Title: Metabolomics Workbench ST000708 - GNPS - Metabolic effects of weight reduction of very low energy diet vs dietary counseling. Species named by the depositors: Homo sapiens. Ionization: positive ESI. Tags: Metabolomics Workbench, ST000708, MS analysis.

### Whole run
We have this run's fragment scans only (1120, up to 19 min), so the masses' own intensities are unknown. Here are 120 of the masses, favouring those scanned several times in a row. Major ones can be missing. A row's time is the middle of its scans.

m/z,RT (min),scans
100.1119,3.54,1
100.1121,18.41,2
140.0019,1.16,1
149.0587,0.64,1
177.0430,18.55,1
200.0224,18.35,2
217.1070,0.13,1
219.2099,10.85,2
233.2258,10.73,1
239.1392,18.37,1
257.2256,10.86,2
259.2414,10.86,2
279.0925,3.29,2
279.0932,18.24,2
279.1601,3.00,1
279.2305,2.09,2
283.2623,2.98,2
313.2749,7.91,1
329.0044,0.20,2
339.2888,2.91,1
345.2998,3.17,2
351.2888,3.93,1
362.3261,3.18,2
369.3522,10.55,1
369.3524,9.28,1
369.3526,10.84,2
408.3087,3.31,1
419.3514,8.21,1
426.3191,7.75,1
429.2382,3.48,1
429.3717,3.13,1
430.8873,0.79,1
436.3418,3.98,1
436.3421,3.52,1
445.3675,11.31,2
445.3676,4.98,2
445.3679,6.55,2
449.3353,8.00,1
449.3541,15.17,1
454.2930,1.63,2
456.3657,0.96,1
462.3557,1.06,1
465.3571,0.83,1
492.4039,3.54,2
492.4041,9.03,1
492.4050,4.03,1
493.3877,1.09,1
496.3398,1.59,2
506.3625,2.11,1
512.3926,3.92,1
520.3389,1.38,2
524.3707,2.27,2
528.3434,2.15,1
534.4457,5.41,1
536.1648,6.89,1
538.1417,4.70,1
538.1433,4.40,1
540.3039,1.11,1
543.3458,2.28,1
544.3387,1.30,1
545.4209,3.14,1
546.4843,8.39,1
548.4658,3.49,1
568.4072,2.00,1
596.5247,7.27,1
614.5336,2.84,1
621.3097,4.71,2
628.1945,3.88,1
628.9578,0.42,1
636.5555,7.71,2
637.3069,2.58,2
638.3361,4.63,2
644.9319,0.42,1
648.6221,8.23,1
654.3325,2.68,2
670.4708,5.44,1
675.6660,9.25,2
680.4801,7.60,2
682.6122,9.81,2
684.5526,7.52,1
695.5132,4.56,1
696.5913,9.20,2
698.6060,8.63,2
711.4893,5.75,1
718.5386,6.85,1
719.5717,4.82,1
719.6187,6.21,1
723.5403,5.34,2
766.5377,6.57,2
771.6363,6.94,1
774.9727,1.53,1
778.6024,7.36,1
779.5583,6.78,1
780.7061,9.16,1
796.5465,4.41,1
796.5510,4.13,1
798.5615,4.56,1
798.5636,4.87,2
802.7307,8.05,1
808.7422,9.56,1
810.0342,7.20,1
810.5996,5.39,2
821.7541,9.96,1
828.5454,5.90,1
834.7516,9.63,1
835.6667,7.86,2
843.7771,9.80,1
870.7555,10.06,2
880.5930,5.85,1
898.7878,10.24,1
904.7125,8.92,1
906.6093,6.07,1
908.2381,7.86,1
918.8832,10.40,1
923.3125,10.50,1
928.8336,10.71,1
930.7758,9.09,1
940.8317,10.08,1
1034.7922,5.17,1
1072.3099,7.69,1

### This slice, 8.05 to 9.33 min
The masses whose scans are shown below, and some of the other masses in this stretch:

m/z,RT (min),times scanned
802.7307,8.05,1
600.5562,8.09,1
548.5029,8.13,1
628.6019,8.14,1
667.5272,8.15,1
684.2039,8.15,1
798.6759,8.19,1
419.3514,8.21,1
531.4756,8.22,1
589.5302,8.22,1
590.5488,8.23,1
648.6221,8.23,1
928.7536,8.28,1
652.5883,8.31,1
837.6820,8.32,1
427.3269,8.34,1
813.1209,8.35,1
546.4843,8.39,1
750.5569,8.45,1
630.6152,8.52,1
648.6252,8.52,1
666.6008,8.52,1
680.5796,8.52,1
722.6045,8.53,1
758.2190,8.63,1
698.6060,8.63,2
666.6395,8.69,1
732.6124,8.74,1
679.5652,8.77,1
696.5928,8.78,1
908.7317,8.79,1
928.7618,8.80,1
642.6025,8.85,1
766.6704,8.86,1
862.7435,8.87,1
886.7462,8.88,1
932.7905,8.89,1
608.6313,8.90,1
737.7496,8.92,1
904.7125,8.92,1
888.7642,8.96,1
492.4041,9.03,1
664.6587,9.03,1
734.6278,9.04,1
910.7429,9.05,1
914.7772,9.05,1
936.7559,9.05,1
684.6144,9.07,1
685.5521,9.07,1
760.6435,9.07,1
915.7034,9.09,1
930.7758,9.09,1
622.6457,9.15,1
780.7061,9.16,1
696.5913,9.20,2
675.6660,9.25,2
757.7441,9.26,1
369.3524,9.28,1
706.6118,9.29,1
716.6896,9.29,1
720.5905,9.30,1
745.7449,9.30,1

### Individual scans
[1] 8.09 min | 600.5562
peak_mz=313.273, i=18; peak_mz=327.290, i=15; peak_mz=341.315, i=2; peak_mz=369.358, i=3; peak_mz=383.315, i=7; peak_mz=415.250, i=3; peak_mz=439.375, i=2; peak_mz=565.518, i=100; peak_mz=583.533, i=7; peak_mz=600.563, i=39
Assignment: Ion formula probably C36H74NO5+.
Annotated peaks: m/z 600.563 precursor | m/z 583.533 C36H71O5+ (loss of NH3) | m/z 565.518 C36H69O4+ (loss of H2O + NH3) | m/z 327.290 C20H39O3+ | m/z 313.273 C19H37O3+

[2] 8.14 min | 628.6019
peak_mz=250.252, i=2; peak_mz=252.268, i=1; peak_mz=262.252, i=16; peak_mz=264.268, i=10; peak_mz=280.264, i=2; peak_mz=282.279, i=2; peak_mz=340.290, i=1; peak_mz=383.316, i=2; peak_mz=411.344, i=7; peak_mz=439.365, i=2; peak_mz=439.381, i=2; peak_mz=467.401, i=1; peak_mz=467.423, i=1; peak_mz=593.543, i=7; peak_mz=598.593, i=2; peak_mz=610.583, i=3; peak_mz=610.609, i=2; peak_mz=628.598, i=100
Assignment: The ion is C42H78NO2+.
Annotated peaks: m/z 628.598 precursor | m/z 598.593 C41H76NO+ (loss of CH2O) | m/z 282.279 C18H36NO+ | m/z 280.264 C18H34NO+ | m/z 264.268 C18H34N+ | m/z 262.252 C18H32N+ | m/z 252.268 C17H34N+ | m/z 250.252 C17H32N+

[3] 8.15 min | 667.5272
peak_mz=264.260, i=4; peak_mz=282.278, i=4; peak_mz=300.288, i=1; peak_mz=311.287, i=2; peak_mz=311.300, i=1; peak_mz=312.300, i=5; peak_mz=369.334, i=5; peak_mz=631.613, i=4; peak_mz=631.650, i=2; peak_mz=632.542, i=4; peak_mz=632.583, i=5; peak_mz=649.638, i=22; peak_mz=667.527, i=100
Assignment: The ion is C41H72NaO5+. This ion alone may not settle the call.

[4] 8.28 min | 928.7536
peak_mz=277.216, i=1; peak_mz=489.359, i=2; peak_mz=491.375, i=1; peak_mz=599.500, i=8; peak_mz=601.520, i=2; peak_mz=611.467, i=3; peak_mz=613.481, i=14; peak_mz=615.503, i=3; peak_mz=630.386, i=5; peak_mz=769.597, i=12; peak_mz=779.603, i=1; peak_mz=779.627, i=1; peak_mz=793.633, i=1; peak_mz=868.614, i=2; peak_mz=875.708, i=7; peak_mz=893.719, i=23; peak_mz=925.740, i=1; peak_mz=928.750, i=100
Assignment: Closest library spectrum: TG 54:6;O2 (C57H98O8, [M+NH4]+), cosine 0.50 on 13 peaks; too weak to name it. Formula: undetermined. Losses from the precursor: H2O + NH3 to 893.719.

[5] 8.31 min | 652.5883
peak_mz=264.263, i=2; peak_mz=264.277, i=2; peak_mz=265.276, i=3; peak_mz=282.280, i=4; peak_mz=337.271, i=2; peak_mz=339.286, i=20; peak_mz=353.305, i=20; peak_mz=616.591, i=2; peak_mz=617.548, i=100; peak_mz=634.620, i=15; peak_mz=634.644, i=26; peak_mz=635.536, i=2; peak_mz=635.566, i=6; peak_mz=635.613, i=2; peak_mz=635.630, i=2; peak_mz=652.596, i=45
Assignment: C40H78NO5+; most likely C40H74O5 as [M+NH4]+. No structure assigned. Class: Glycerolipids. A better scan would help confirm this.
Annotated peaks: m/z 617.548 C40H73O4+ (loss of H2O + NH3) | m/z 353.305 C22H41O3+ | m/z 282.280 C18H36NO+

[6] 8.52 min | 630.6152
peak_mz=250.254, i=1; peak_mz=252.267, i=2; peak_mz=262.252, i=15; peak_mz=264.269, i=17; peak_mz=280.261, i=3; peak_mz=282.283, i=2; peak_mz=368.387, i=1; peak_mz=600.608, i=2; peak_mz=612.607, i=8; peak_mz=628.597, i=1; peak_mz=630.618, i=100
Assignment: The ion is C42H80NO2+. Class: Sphingolipids.
Annotated peaks: m/z 630.618 precursor | m/z 612.607 C42H78NO+ (loss of H2O) | m/z 600.608 C41H78NO+ (loss of CH2O) | m/z 368.387 C24H50NO+ | m/z 280.261 C18H34NO+ | m/z 264.269 C18H34N+ | m/z 262.252 C18H32N+ | m/z 252.267 C17H34N+ | m/z 250.254 C17H32N+

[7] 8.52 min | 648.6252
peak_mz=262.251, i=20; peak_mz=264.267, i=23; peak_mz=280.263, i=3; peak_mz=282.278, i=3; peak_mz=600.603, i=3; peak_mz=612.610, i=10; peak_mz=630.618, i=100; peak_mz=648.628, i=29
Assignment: C42H82NO3+; most likely C42H81NO3 as [M+H]+. No structure assigned. Class: Sphingolipids.
Annotated peaks: m/z 648.628 precursor | m/z 630.618 C42H80NO2+ (loss of H2O) | m/z 612.610 C42H78NO+ (loss of 2 H2O) | m/z 264.267 C18H34N+ | m/z 262.251 C18H32N+

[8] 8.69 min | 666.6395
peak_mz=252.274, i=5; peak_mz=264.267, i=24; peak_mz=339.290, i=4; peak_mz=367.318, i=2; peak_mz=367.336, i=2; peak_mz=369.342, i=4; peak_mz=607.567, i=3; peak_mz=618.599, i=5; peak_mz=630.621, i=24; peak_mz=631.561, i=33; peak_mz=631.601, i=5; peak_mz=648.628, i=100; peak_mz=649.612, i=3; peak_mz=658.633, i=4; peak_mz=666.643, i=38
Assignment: [M+H]+ of Cer 42:1;O3, C42H83NO4.
Annotated peaks: m/z 666.643 precursor | m/z 648.628 C42H82NO3+ (loss of H2O) | m/z 631.601 C42H79O3+ (loss of H2O + NH3) | m/z 630.621 C42H80NO2+ (loss of 2 H2O) | m/z 264.267 C18H34N+

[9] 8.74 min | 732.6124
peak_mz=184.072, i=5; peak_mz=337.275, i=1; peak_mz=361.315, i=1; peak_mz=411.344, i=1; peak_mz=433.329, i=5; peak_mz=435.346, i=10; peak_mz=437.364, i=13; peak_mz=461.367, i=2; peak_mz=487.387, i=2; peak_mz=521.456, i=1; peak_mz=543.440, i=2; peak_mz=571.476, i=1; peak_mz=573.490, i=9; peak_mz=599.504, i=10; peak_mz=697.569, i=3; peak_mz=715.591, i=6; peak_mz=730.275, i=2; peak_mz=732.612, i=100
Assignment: The ion is best explained as C45H82NO6+.
Annotated peaks: m/z 732.612 precursor | m/z 715.591 C45H79O6+ (loss of NH3) | m/z 599.504 C39H67O4+ | m/z 573.490 C37H65O4+ | m/z 571.476 C37H63O4+ | m/z 543.440 C35H59O4+ | m/z 521.456 C33H61O4+ | m/z 437.364 C27H49O4+ | m/z 435.346 C27H47O4+ | m/z 433.329 C27H45O4+ | m/z 411.344 C25H47O4+ | m/z 337.275 C21H37O3+

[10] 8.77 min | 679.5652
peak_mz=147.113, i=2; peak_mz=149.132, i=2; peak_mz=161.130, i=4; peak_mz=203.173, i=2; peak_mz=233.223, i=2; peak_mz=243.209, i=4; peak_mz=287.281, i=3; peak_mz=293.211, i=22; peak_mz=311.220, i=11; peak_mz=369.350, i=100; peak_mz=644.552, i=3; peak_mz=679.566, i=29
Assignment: The ion is C45H75O4+. Class: Steroids and steroid derivatives.
Annotated peaks: m/z 679.566 precursor | m/z 369.350 C27H45+ | m/z 311.220 C18H31O4+ | m/z 293.211 C18H29O3+

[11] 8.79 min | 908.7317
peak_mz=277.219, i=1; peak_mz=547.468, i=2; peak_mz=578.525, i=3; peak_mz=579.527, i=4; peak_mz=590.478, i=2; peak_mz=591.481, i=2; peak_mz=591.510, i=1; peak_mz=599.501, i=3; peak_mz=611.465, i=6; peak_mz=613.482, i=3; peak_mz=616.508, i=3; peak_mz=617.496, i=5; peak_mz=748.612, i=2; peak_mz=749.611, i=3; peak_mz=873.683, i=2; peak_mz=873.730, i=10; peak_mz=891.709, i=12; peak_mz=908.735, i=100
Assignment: Ion formula probably C57H98NO7+.
Annotated peaks: m/z 908.735 precursor | m/z 891.709 C57H95O7+ (loss of NH3) | m/z 749.611 C49H81O5+ | m/z 748.612 C45H82NO7+ | m/z 617.496 C42H65O3+ | m/z 616.508 C42H66NO2+ | m/z 613.482 C39H65O5+ | m/z 611.465 C39H63O5+ | m/z 599.501 C39H67O4+ | m/z 591.510 C41H67O2+ | m/z 591.481 C40H63O3+ | m/z 590.478 C36H64NO5+

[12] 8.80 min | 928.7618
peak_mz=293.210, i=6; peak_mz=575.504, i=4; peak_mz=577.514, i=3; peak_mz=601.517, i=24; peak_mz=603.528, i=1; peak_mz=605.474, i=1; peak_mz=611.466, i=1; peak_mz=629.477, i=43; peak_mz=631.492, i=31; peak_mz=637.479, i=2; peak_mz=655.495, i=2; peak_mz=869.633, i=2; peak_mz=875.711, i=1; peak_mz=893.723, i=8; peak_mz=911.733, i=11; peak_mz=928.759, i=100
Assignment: C57H102NO8+; most likely C57H98O8 as [M+NH4]+. No structure assigned. Class: Glycerolipids.
Annotated peaks: m/z 928.759 precursor | m/z 911.733 C57H99O8+ (loss of NH3) | m/z 893.723 C57H97O7+ (loss of H2O + NH3) | m/z 631.492 C39H67O6+ | m/z 629.477 C39H65O6+ | m/z 601.517 C39H69O4+ | m/z 575.504 C37H67O4+ | m/z 293.210 C18H29O3+

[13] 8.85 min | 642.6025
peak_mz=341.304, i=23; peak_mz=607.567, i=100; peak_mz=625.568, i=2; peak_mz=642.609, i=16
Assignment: Ion formula probably C39H80NO5+.
Annotated peaks: m/z 642.609 precursor | m/z 607.567 C39H75O4+ (loss of H2O + NH3) | m/z 341.304 C21H41O3+

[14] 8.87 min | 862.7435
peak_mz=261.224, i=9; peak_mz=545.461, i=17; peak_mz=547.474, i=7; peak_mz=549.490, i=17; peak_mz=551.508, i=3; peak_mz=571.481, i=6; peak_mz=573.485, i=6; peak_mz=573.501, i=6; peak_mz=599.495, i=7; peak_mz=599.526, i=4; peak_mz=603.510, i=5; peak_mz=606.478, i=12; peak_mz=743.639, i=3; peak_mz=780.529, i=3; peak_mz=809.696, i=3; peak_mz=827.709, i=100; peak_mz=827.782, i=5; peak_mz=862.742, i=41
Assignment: C53H100NO7+; most likely C53H96O7 as [M+NH4]+. No structure assigned.
Annotated peaks: m/z 862.742 precursor | m/z 827.709 C53H95O6+ (loss of H2O + NH3) | m/z 573.485 C37H65O4+ | m/z 549.490 C35H65O4+ | m/z 547.474 C35H63O4+

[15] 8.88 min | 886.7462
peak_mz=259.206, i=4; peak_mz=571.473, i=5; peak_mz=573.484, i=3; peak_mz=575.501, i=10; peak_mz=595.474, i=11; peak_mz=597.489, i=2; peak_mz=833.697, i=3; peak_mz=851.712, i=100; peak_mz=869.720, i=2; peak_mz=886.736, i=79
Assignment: Ion formula probably C55H100NO7+.
Annotated peaks: m/z 851.712 C55H95O6+ (loss of H2O + NH3) | m/z 575.501 C37H67O4+ | m/z 571.473 C37H63O4+

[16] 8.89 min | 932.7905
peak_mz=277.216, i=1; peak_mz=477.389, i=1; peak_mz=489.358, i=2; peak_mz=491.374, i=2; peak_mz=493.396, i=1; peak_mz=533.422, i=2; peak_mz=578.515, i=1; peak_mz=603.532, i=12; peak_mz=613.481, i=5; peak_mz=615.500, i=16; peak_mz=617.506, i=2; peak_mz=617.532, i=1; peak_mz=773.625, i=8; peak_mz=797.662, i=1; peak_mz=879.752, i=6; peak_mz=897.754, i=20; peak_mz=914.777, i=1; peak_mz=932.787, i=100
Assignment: The ion is C57H106NO8+. Class: Glycerolipids.
Annotated peaks: m/z 932.787 precursor | m/z 914.777 C57H104NO7+ (loss of H2O) | m/z 897.754 C57H101O7+ (loss of H2O + NH3) | m/z 879.752 C53H101NO8+• | m/z 773.625 C48H85O7+ | m/z 617.532 C36H73O7+ | m/z 615.500 C39H67O5+ | m/z 603.532 C39H71O4+ | m/z 578.515 C36H68NO4+ | m/z 533.422 C33H57O5+ | m/z 491.374 C30H51O5+ | m/z 489.358 C30H49O5+ | m/z 277.216 C18H29O2+

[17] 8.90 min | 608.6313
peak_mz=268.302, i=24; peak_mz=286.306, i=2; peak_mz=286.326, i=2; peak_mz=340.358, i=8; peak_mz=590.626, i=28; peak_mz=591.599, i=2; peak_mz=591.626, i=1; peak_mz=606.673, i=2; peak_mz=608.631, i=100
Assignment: C40H82NO2+; most likely C40H81NO2 as [M+H]+. No structure assigned. Class: Fatty Acyls.
Annotated peaks: m/z 608.631 precursor | m/z 590.626 C40H80NO+ (loss of H2O) | m/z 340.358 C22H46NO+ | m/z 268.302 C18H38N+

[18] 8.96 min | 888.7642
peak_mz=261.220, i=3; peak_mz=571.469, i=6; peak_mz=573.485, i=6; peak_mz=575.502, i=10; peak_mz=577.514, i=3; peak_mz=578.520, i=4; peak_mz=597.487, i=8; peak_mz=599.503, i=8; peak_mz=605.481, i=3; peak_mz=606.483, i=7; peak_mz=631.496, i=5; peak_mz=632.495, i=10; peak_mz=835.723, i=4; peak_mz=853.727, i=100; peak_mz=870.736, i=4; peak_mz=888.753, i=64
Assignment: C55H102NO7+; most likely C55H98O7 as [M+NH4]+. No structure assigned. Class: Glycerolipids.
Annotated peaks: m/z 853.727 C55H97O6+ (loss of H2O + NH3) | m/z 835.723 C55H95O5+ (loss of 2 H2O + NH3) | m/z 631.496 C39H67O6+ | m/z 599.503 C39H67O4+ | m/z 575.502 C37H67O4+ | m/z 573.485 C37H65O4+ | m/z 571.469 C37H63O4+

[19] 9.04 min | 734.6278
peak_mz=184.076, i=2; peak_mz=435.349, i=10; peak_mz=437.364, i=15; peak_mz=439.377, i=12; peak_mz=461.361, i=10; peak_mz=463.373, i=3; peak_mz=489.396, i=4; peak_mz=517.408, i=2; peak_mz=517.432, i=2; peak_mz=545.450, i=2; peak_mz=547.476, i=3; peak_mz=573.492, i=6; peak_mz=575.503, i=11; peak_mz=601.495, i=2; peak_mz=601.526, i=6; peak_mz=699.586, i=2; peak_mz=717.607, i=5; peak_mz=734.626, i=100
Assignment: The ion is C45H84NO6+. Class: Glycerolipids.
Annotated peaks: m/z 734.626 precursor | m/z 717.607 C45H81O6+ (loss of NH3) | m/z 575.503 C37H67O4+ | m/z 489.396 C31H53O4+ | m/z 461.361 C29H49O4+ | m/z 439.377 C27H51O4+ | m/z 437.364 C27H49O4+ | m/z 435.349 C27H47O4+ | m/z 184.076 C12H10NO+

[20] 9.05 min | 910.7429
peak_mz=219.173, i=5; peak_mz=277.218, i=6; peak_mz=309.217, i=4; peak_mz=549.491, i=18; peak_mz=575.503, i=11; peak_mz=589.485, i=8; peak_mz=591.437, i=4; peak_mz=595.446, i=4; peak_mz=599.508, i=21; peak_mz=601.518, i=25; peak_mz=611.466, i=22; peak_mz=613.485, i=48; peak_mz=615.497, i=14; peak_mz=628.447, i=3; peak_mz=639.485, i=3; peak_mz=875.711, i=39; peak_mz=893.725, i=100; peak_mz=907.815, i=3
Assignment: The ion is C57H100NO7+. Class: Glycerolipids.
Annotated peaks: m/z 893.725 C57H97O7+ (loss of NH3) | m/z 875.711 C57H95O6+ (loss of H2O + NH3) | m/z 615.497 C39H67O5+ | m/z 613.485 C39H65O5+ | m/z 611.466 C39H63O5+ | m/z 601.518 C39H69O4+ | m/z 589.485 C37H65O5+ | m/z 575.503 C37H67O4+ | m/z 277.218 C18H29O2+ | m/z 219.173 C15H23O+

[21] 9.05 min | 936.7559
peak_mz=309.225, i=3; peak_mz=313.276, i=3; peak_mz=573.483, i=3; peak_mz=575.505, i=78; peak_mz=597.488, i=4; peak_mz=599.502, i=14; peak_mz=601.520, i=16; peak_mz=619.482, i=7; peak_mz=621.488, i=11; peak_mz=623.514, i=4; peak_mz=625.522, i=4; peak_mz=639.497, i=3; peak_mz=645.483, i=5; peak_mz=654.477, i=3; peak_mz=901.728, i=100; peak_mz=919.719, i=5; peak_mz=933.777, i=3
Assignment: Ion formula probably C57H103NNaO7+. This ion alone may not settle the call.
Annotated peaks: m/z 621.488 C39H66NaO4+

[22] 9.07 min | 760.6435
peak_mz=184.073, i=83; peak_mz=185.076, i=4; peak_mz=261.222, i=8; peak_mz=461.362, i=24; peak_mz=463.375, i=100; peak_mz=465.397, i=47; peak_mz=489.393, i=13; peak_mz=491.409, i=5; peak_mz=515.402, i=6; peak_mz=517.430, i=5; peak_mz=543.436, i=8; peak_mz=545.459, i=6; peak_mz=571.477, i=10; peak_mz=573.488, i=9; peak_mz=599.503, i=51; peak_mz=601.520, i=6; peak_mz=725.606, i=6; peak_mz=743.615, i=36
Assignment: [M+NH4]+ of TG 44:4, C47H82O6 (rule-based lipid annotation).
Annotated peaks: m/z 743.615 C47H83O6+ (loss of NH3) | m/z 725.606 C47H81O5+ (loss of H2O + NH3) | m/z 601.520 C39H69O4+ | m/z 599.503 C39H67O4+ | m/z 573.488 C37H65O4+ | m/z 545.459 C35H61O4+ | m/z 491.409 C31H55O4+ | m/z 489.393 C31H53O4+ | m/z 463.375 C29H51O4+ | m/z 461.362 C29H49O4+ | m/z 261.222 C18H29O+

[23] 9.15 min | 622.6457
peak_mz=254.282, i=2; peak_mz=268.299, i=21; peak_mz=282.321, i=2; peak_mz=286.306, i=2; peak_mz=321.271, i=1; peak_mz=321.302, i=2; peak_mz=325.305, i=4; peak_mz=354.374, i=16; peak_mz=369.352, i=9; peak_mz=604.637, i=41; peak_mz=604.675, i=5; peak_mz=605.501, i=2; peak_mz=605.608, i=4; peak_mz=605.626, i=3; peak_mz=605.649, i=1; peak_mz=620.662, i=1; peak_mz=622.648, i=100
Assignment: C41H84NO2+; most likely C41H83NO2 as [M+H]+. No structure assigned. Class: Fatty Acyls.
Structure candidates for C41H83NO2 [M+H]+, most likely first: CCCCCCCCCCCCCCCCCCCCCCC(=O)NC(C)C(O)CCCCCCCCCCCCCCC (in silico) (0.19) | not listed (0.81)
Annotated peaks: m/z 622.648 precursor | m/z 605.626 C41H81O2+ (loss of NH3) | m/z 604.637 C41H82NO+ (loss of H2O) | m/z 354.374 C23H48NO+ | m/z 268.299 C18H38N+

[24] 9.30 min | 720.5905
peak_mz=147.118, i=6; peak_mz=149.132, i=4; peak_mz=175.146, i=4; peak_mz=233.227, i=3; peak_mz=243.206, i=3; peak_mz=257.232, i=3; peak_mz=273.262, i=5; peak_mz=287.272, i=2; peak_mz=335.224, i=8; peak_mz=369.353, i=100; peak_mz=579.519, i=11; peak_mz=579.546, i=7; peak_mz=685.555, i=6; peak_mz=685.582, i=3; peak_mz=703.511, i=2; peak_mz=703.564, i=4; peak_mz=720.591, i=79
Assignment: C47H78NO4+; most likely C47H74O4 as [M+NH4]+. No structure assigned. Class: Steroids and steroid derivatives. A better scan would help confirm this.
Structure candidates for C47H74O4 [M+NH4]+, most likely first: CCCCCC(O)C=CC1C(=O)C=CC1CC=CCCCC(=O)OC1CCC2(C)C(=CCC3C2CCC2(C)C(C(C)CCCC(C)C)CCC32)C1 (0.49) | not listed (0.51)
Annotated peaks: m/z 720.591 precursor | m/z 703.564 C47H75O4+ (loss of NH3) | m/z 685.555 C47H73O3+ (loss of H2O + NH3) | m/z 579.546 C41H71O+ | m/z 369.353 C27H45+ | m/z 149.132 C11H17+ | m/z 147.118 C11H15+

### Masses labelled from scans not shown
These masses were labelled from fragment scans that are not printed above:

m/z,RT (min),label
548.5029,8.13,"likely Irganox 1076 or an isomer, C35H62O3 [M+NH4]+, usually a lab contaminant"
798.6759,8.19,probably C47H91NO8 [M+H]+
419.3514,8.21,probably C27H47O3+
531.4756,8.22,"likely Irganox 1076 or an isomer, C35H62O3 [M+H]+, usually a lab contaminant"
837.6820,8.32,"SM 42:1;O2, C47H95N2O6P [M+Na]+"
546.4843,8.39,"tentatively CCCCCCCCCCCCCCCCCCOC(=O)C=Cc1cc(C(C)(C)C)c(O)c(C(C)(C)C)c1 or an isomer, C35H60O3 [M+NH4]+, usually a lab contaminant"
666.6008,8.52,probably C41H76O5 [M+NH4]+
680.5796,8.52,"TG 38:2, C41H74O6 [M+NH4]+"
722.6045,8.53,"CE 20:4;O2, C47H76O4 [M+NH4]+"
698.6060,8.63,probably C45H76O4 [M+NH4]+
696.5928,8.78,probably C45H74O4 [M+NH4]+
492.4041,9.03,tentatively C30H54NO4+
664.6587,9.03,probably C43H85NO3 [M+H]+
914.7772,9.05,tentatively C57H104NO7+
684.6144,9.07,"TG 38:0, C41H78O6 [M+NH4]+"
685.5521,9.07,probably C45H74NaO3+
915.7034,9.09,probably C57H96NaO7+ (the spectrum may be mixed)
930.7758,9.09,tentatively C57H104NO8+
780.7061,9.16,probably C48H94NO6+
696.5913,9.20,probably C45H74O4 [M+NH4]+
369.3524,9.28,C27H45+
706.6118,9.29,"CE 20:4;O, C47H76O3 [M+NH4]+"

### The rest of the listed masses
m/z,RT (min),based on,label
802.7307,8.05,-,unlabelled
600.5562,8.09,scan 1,tentatively C36H74NO5+
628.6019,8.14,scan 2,C42H78NO2+
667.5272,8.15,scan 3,probably C41H72NaO5+
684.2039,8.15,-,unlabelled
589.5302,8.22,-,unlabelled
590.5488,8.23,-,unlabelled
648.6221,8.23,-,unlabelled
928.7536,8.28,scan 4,unlabelled
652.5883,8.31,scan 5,probably C40H74O5 [M+NH4]+
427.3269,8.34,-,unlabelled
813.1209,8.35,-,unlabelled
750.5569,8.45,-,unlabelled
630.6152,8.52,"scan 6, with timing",probably [M+H-H2O]+ of the molecule that gives 648.6252 (C42H81NO3)
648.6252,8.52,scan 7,probably C42H81NO3 [M+H]+
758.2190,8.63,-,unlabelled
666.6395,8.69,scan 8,"Cer 42:1;O3, C42H83NO4 [M+H]+"
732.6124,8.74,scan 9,C45H82NO6+
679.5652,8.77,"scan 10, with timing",probably [M+H]+ of the molecule that gives 696.5928 (C45H74O4)
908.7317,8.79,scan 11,tentatively C57H98NO7+
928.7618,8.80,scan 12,probably C57H98O8 [M+NH4]+
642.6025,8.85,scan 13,tentatively C39H80NO5+
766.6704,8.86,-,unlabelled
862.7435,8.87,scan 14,probably C53H96O7 [M+NH4]+
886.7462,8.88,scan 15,tentatively C55H100NO7+
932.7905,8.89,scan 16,C57H106NO8+
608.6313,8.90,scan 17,probably C40H81NO2 [M+H]+
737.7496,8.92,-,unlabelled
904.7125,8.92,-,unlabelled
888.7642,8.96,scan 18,probably C55H98O7 [M+NH4]+
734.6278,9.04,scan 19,C45H84NO6+
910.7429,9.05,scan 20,C57H100NO7+
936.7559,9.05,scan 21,tentatively C57H103NNaO7+
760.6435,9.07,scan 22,"TG 44:4, C47H82O6 [M+NH4]+"
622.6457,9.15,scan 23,probably C41H83NO2 [M+H]+
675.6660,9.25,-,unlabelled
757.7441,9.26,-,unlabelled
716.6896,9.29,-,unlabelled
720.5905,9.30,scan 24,probably C47H74O4 [M+NH4]+
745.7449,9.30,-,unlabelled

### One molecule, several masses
- At 8.52 min, 2 masses probably come from one molecule, C42H81NO3: 648.6252 [M+H]+ and 630.6152 [M+H-H2O]+.
- At 8.78 min, 2 masses probably come from one molecule, C45H74O4: 696.5928 [M+NH4]+ and 679.5652 [M+H]+.